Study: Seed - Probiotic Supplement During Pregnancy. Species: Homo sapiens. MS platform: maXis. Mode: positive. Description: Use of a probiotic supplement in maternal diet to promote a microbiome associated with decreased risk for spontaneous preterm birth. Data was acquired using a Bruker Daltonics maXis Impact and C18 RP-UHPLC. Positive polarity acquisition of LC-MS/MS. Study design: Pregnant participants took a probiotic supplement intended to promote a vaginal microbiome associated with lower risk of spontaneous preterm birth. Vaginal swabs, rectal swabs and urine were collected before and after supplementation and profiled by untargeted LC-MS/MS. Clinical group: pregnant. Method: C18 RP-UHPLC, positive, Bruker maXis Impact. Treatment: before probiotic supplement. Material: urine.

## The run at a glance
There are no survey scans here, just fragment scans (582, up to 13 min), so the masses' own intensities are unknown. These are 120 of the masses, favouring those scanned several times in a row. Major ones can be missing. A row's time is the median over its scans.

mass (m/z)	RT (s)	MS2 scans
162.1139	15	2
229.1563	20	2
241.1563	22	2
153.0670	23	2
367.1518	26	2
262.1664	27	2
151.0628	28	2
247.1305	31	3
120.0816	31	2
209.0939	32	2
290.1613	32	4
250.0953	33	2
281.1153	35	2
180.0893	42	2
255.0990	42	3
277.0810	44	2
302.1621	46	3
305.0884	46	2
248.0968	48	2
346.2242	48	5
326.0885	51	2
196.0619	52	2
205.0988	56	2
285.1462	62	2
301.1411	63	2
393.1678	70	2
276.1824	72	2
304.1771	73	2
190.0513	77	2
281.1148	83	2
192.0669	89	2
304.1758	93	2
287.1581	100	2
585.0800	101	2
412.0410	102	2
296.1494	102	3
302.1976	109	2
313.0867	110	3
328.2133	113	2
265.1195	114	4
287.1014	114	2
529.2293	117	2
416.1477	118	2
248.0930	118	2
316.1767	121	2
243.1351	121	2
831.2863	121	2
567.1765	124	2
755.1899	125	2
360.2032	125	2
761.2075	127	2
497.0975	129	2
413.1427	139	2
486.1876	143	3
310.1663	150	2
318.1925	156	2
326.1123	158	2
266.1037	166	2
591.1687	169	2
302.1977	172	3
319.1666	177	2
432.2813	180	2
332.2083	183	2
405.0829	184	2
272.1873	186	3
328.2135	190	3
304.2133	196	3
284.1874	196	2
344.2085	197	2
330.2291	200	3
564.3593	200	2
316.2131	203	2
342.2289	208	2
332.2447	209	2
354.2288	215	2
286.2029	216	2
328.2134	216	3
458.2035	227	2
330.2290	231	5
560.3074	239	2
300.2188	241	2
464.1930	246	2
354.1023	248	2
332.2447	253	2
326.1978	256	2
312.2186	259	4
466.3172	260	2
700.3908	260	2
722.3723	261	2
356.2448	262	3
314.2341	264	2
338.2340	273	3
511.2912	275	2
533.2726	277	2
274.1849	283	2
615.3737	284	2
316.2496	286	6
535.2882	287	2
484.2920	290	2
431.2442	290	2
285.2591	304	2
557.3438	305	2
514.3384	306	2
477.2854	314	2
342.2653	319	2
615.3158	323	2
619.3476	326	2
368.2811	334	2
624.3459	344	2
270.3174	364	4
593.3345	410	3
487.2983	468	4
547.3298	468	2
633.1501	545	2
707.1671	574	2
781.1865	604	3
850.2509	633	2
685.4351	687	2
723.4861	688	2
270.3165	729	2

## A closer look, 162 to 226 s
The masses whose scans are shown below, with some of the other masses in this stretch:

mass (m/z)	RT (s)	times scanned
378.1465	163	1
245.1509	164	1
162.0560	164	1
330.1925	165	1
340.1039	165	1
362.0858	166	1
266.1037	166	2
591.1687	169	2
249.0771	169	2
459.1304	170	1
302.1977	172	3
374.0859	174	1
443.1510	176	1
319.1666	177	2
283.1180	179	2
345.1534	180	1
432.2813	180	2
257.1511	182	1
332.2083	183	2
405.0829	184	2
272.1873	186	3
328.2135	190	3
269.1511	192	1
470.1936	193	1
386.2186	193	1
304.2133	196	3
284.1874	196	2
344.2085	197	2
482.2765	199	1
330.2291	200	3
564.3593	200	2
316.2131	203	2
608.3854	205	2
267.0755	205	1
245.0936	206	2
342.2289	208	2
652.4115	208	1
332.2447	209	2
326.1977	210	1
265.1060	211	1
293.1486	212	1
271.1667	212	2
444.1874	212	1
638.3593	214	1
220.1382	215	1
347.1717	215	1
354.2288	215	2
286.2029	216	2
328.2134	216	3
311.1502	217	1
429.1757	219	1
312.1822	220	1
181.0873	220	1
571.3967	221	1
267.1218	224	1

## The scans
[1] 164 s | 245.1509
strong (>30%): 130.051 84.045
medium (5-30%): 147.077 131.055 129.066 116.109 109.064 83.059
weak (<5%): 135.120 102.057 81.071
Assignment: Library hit: CCCCCC(=O)NC(CCC(N)=O)C(=O)O; C11H20N2O4; [M+H]+.
Peak formulas, by exact mass: 147.077: C5H11N2O3+ (piece *NC(CCC(N)=O)C(=O)O); 130.051: C5H8NO3+ (piece *C(CCC(N)=O)C(=O)O); 129.066: C5H9N2O2+; 116.109: C6H14NO+ (piece *NC(=O)CCCCC); 102.057: C4H8NO2+; 84.045: C4H6NO+

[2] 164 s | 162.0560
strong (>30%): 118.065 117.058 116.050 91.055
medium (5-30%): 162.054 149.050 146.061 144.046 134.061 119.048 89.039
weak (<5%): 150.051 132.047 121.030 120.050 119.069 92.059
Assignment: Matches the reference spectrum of Indole-3-carboxylic acid. Formula C9H7NO2, ion [M+H]+, structure O=C(O)c1c[nH]c2ccccc12. Compound class: Organoheterocyclic compounds > Indoles and derivatives.
Peak formulas, by exact mass: 144.046: C9H6NO+; 118.065: C8H8N+; 116.050: C8H6N+; 91.055: C7H7+; 89.039: C7H5+

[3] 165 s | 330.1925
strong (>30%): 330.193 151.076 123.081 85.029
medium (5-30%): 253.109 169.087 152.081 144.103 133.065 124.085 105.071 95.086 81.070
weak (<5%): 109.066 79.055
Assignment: CAR 9:2;O2, C16H27NO6, [M+H]+; acylcarnitine by its class-specific fragments.
Peak formulas, by exact mass: 330.193: C16H28NO6+ precursor; 253.109: C13H17O5+; 169.087: C9H13O3+; 151.076: C9H11O2+; 144.103: C7H14NO2+; 133.065: C9H9O+; 123.081: C8H11O+; 105.071: C8H9+; 95.086: C7H11+; 85.029: C4H5O2+; 81.070: C6H9+; 79.055: C6H7+

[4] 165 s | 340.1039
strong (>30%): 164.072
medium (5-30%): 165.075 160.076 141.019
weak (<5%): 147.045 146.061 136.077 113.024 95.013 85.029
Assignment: C15H18NO8+; most likely C15H17NO8 as [M+H]+. No structure assigned. (p = 0.99). Class: Organooxygen compounds.
Peak formulas, by exact mass: 164.072: C9H10NO2+; 160.076: C10H10NO+; 141.019: C6H5O4+; 113.024: C5H5O3+; 85.029: C4H5O2+

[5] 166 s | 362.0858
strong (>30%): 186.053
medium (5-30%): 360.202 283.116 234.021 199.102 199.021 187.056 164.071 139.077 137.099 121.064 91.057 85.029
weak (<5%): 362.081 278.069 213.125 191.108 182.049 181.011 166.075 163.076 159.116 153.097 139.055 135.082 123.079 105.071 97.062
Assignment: Elutes with scan 4, and together they fit one molecule, C15H17NO8, as [M+H]+ there and [M+Na]+ here. So this ion is probably C15H17NNaO8+.
Peak formulas, by exact mass: 278.069: C13H12NO6+; 199.021: C6H8NaO6+; 186.053: C9H9NNaO2+; 181.011: C6H6NaO5+; 139.077: C8H11O2+; 135.082: C9H11O+; 123.079: C6H12NaO+; 121.064: C6H10NaO+; 105.071: C8H9+; 85.029: C4H5O2+

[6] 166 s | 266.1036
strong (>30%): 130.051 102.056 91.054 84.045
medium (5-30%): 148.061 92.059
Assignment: Putatively N-Phenylacetylglutamic acid (C13H15NO5, [M+H]+): C(CC(NC(=O)Cc1ccccc1)C(=O)O)C(=O)O. Belongs to Organic acids and derivatives > Carboxylic acids and derivatives.
Peak formulas, by exact mass: 148.061: C5H10NO4+ (piece *NC(CCC(=O)O)C(=O)O); 130.051: C5H8NO3+; 102.056: C4H8NO2+; 91.054: C7H7+ benzyl/tropylium; 84.045: C4H6NO+

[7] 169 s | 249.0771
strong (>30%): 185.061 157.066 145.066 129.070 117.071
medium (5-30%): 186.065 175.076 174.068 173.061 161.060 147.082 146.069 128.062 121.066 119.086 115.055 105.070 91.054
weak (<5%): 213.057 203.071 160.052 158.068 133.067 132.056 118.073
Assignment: C13H13O5+; most likely C13H12O5 as [M+H]+. No structure assigned. (p = 0.97).
Peak formulas, by exact mass: 203.071: C12H11O3+; 185.061: C12H9O2+; 175.076: C11H11O2+; 173.061: C11H9O2+; 161.060: C10H9O2+; 157.066: C11H9O+; 147.082: C10H11O+; 145.066: C10H9O+; 129.070: C10H9+; 121.066: C8H9O+; 119.086: C9H11+; 117.071: C9H9+; 115.055: C9H7+; 105.070: C8H9+; 91.054: C7H7+

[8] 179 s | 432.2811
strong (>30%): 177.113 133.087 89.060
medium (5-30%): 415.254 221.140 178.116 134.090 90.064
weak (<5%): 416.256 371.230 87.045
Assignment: [M+NH4]+ of C18H38O10, probably Nonaethylene glycol, OCCOCCOCCOCCOCCOCCOCCOCCOCCO. (p = 0.87). Class: Organooxygen compounds.
Candidates for C18H38O10 [M+NH4]+, with the chance of each: Nonaethylene glycol, OCCOCCOCCOCCOCCOCCOCCOCCOCCO: 0.87; other: 0.13
Peak formulas, by exact mass: 415.254: C18H39O10+; 221.140: C10H21O5+ (piece *CCOCCOCCOCCOCCO); 177.113: C8H17O4+ (piece *CCOCCOCCOCCO); 133.087: C6H13O3+ (piece *CCOCCOCCO); 89.060: C4H9O2+ (piece *CCOCCO)

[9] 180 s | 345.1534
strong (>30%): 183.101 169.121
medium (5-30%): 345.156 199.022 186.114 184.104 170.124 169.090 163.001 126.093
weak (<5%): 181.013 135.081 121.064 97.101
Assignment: Tentative composition C16H25O8+. A better scan would help confirm this.

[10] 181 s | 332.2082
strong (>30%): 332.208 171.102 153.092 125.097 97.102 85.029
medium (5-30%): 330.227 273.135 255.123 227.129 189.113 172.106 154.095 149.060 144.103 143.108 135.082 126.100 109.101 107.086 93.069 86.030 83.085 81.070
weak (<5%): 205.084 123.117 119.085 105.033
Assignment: Level 3: CAR 9:1;O2 | C16H29NO6 | [M+H]+.
Peak formulas, by exact mass: 332.208: C16H30NO6+ precursor; 273.135: C13H21O6+; 255.123: C13H19O5+; 227.129: C12H19O4+; 189.113: C9H17O4+; 171.102: C9H15O3+; 153.092: C9H13O2+; 149.060: C9H9O2+; 144.103: C7H14NO2+; 143.108: C8H15O2+; 135.082: C9H11O+; 125.097: C8H13O+; 123.117: C9H15+; 109.101: C8H13+; 107.086: C8H11+; 97.102: C7H13+; 85.029: C4H5O2+; 83.085: C6H11+; 81.070: C6H9+

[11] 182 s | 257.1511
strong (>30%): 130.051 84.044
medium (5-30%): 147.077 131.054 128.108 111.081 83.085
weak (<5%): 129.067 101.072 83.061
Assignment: C12H21N2O4+; most likely C12H20N2O4 as [M+H]+. No structure assigned. (p = 0.72). Class: Carboxylic acids and derivatives.
Candidates for C12H20N2O4 [M+H]+, with the chance of each: N(2)-[(2E)-3-methylhex-2-enoyl]-glutamine, CCCC(C)=CC(=O)NC(CCC(N)=O)C(=O)O: 0.17; 5-amino-2-(hept-2-enoylamino)-5-oxopentanoic acid, CCCCC=CC(=O)NC(CCC(N)=O)C(=O)O (in silico): 0.06; other: 0.77
Peak formulas, by exact mass: 147.077: C5H11N2O3+; 130.051: C5H8NO3+; 129.067: C5H9N2O2+; 128.108: C7H14NO+; 111.081: C7H11O+; 101.072: C4H9N2O+; 84.044: C4H6NO+; 83.085: C6H11+

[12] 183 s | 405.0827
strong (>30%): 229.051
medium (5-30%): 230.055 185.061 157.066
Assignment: C19H17O10+; most likely C19H16O10 as [M+H]+. No structure assigned. (p = 0.99). Class: Organooxygen compounds.
Candidates for C19H16O10 [M+H]+, with the chance of each: urolithin A 8-O-glucuronide, O=C(O)C1OC(Oc2ccc3c(c2)c(=O)oc2cc(O)ccc23)C(O)C(O)C1O: 0.22; O=C(O)C1OC(Oc2ccc3c(c2)oc(=O)c2cc(O)ccc23)C(O)C(O)C1O: 0.17; other: 0.61
Peak formulas, by exact mass: 229.051: C13H9O4+; 185.061: C12H9O2+; 157.066: C11H9O+

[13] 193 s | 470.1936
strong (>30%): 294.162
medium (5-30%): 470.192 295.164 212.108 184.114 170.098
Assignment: Mass differences fit C6H8O6 to 294.162. By mass alone: 170.098 C12H12N+.

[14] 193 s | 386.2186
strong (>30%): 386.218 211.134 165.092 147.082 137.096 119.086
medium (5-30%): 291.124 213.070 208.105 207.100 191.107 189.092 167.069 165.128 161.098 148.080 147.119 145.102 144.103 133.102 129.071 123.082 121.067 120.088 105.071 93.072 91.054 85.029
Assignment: C19H32NO7+; most likely C19H31NO7 as [M+H]+. No structure assigned. (p = 0.85). Class: Fatty Acyls. A better scan would help confirm this.
Peak formulas, by exact mass: 386.218: C19H32NO7+ precursor; 291.124: C16H19O5+; 211.134: C12H19O3+; 191.107: C12H15O2+; 189.092: C12H13O2+; 165.128: C11H17O+; 165.092: C10H13O2+; 161.098: C11H13O+; 147.119: C11H15+; 147.082: C10H11O+; 145.102: C11H13+; 144.103: C7H14NO2+; 137.096: C9H13O+; 133.102: C10H13+; 129.071: C10H9+; 123.082: C8H11O+; 121.067: C8H9O+; 119.086: C9H11+; 105.071: C8H9+; 91.054: C7H7+; 85.029: C4H5O2+

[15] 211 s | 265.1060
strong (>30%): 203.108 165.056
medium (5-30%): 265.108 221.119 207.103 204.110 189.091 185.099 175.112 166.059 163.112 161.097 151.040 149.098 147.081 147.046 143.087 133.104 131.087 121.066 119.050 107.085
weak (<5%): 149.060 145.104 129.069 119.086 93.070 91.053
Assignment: Tentative composition C14H17O5+. A better scan would help confirm this. (p = 0.80).
Peak formulas, by exact mass: 265.108: C14H17O5+ precursor; 221.119: C13H17O3+; 207.103: C12H15O3+; 203.108: C13H15O2+; 189.091: C12H13O2+; 185.099: C13H13O+; 175.112: C12H15O+; 165.056: C9H9O3+; 163.112: C11H15O+; 161.097: C11H13O+; 151.040: C8H7O3+; 149.098: C10H13O+; 149.060: C9H9O2+; 147.081: C10H11O+; 147.046: C9H7O2+; 143.087: C11H11+; 131.087: C10H11+; 121.066: C8H9O+; 119.086: C9H11+; 119.050: C8H7O+; 107.085: C8H11+; 93.070: C7H9+

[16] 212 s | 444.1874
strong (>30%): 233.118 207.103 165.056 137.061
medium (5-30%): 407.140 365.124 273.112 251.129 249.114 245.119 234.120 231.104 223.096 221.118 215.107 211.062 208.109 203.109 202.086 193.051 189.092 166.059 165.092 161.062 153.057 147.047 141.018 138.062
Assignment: Tentative composition C20H30NO10+. This ion alone may not settle the call. (p = 0.58).
Peak formulas, by exact mass: 365.124: C18H21O8+; 251.129: C14H19O4+; 249.114: C14H17O4+; 245.119: C15H17O3+; 233.118: C14H17O3+; 231.104: C14H15O3+; 223.096: C12H15O4+; 221.118: C13H17O3+; 215.107: C14H15O2+; 211.062: C10H11O5+; 207.103: C12H15O3+; 203.109: C13H15O2+; 202.086: C12H12NO2+; 193.051: C10H9O4+; 189.092: C12H13O2+; 165.092: C10H13O2+; 165.056: C9H9O3+; 153.057: C8H9O3+; 141.018: C6H5O4+; 137.061: C8H9O2+

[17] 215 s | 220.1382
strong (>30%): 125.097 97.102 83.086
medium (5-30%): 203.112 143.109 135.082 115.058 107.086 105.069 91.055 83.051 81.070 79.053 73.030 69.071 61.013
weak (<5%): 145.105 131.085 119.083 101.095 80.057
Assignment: Tentative composition C10H22NO2S+. This spectrum alone may not be enough to confirm it. (p = 0.77).
Peak formulas, by exact mass: 203.112: C10H19O2S+; 143.109: C8H15O2+; 125.097: C8H13O+; 115.058: C6H11S+; 107.086: C8H11+; 97.102: C7H13+; 91.055: C7H7+; 83.086: C6H11+; 83.051: C5H7O+; 81.070: C6H9+; 79.053: C6H7+; 73.030: C3H5O2+; 69.071: C5H9+

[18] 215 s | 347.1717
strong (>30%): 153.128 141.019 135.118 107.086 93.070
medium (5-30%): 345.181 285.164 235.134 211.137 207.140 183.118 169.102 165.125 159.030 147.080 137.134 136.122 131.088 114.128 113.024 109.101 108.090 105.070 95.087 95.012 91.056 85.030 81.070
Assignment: C16H27O8+; most likely C16H26O8 as [M+H]+. No structure assigned. (p = 0.84).
Peak formulas, by exact mass: 235.134: C14H19O3+; 207.140: C13H19O2+; 183.118: C14H15+; 169.102: C13H13+; 159.030: C6H7O5+; 153.128: C10H17O+; 147.080: C10H11O+; 141.019: C6H5O4+; 137.134: C10H17+; 135.118: C10H15+; 113.024: C5H5O3+; 109.101: C8H13+; 107.086: C8H11+; 105.070: C8H9+; 95.087: C7H11+; 95.012: C5H3O2+; 93.070: C7H9+; 91.056: C7H7+; 85.030: C4H5O2+; 81.070: C6H9+

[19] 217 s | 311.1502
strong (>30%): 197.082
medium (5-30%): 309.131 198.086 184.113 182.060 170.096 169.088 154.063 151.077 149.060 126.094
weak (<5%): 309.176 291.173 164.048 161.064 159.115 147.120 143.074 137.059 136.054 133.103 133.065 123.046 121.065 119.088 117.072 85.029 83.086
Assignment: C16H23O6+; most likely C16H22O6 as [M+H]+. No structure assigned. (p = 0.89).
Peak formulas, by exact mass: 197.082: C10H13O4+; 169.088: C9H13O3+; 151.077: C9H11O2+; 149.060: C9H9O2+; 123.046: C7H7O2+; 83.086: C6H11+

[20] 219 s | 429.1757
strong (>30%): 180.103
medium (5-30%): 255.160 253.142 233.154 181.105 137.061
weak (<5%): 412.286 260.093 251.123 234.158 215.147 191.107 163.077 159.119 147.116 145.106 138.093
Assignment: Composition C18H30NaO10+; not identified further. A better scan would help confirm this. Much of the strong signal is not assigned to this ion.

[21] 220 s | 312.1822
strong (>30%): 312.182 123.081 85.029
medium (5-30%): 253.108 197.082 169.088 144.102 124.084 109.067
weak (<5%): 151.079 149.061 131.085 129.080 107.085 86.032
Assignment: Tentative composition C16H26NO5+. (p = 0.74).
Peak formulas, by exact mass: 312.182: C16H26NO5+ precursor; 253.108: C13H17O5+; 197.082: C10H13O4+; 169.088: C9H13O3+; 149.061: C9H9O2+; 144.102: C7H14NO2+; 123.081: C8H11O+; 85.029: C4H5O2+

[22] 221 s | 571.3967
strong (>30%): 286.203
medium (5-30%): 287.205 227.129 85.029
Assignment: Tentative composition C30H55N2O8+. (p = 0.82). Class: Fatty Acyls.
Peak formulas, by exact mass: 286.203: C15H28NO4+; 227.129: C12H19O4+; 85.029: C4H5O2+

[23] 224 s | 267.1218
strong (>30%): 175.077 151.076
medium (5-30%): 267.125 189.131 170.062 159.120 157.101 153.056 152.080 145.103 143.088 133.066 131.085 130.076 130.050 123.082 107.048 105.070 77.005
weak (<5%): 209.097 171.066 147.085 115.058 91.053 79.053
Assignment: Tentative composition C14H19O5+. (p = 0.71).
Peak formulas, by exact mass: 267.125: C14H19O5+ precursor; 175.077: C11H11O2+; 157.101: C12H13+; 153.056: C8H9O3+; 151.076: C9H11O2+; 145.103: C11H13+; 143.088: C11H11+; 133.066: C9H9O+; 131.085: C10H11+; 123.082: C8H11O+; 105.070: C8H9+; 79.053: C6H7+

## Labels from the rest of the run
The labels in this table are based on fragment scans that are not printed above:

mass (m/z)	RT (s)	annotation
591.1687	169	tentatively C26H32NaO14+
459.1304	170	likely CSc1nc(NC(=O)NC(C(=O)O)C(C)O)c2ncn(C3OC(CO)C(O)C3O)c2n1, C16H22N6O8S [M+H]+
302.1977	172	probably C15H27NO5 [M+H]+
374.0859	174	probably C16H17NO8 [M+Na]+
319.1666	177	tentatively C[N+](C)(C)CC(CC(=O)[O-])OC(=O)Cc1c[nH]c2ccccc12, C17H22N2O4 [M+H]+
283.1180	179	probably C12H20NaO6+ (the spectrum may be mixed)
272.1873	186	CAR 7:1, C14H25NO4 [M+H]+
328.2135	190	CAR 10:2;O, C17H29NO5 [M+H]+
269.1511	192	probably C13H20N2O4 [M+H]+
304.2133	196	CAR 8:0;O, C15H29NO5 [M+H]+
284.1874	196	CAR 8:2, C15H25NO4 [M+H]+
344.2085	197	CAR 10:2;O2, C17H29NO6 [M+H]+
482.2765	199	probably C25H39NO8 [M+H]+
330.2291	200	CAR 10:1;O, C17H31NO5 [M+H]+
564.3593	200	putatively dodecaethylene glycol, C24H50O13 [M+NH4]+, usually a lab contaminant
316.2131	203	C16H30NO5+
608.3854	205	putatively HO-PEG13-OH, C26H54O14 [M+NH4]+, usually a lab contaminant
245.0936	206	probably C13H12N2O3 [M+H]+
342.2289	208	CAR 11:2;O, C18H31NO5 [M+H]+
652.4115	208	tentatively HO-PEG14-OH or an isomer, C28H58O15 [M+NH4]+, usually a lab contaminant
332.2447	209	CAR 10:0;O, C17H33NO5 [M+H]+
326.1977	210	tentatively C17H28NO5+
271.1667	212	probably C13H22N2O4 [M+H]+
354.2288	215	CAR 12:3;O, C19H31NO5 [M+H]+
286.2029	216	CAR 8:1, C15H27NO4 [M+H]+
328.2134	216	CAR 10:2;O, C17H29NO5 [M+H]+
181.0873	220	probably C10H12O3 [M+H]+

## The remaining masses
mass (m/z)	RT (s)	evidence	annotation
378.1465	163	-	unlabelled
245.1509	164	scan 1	putatively CCCCCC(=O)NC(CCC(N)=O)C(=O)O, C11H20N2O4 [M+H]+
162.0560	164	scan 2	putatively Indole-3-carboxylic acid, C9H7NO2 [M+H]+
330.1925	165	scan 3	CAR 9:2;O2, C16H27NO6 [M+H]+
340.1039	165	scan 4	probably C15H17NO8 [M+H]+
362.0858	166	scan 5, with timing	probably [M+Na]+ of the molecule that gives 340.1039 (C15H17NO8)
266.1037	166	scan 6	putatively N-Phenylacetylglutamic acid, C13H15NO5 [M+H]+
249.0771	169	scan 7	probably C13H12O5 [M+H]+
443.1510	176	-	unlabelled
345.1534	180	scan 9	tentatively C16H25O8+
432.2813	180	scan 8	likely Nonaethylene glycol, C18H38O10 [M+NH4]+, usually a lab contaminant
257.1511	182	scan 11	probably C12H20N2O4 [M+H]+
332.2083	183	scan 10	CAR 9:1;O2, C16H29NO6 [M+H]+
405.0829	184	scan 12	probably C19H16O10 [M+H]+
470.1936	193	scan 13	unlabelled
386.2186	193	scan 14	probably C19H31NO7 [M+H]+
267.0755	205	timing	probably [M+Na]+ of the molecule that gives 245.0936 (C13H12N2O3)
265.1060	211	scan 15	tentatively C14H17O5+
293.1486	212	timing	probably [M+Na]+ of the molecule that gives 271.1667 (C13H22N2O4)
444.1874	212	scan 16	tentatively C20H30NO10+
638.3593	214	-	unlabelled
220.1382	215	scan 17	tentatively C10H22NO2S+
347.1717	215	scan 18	probably C16H26O8 [M+H]+
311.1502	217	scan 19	probably C16H22O6 [M+H]+
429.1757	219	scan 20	probably C18H30NaO10+ (the spectrum may be mixed)
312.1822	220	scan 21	tentatively C16H26NO5+
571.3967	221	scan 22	tentatively C30H55N2O8+
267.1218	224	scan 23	tentatively C14H19O5+

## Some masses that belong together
- At 165 s, 2 masses probably come from one molecule, C15H17NO8: 340.1039 [M+H]+ and 362.0858 [M+Na]+.
- At 206 s, 2 masses probably come from one molecule, C13H12N2O3: 245.0936 [M+H]+ and 267.0755 [M+Na]+.
- At 212 s, 2 masses probably come from one molecule, C13H22N2O4: 271.1667 [M+H]+ and 293.1486 [M+Na]+.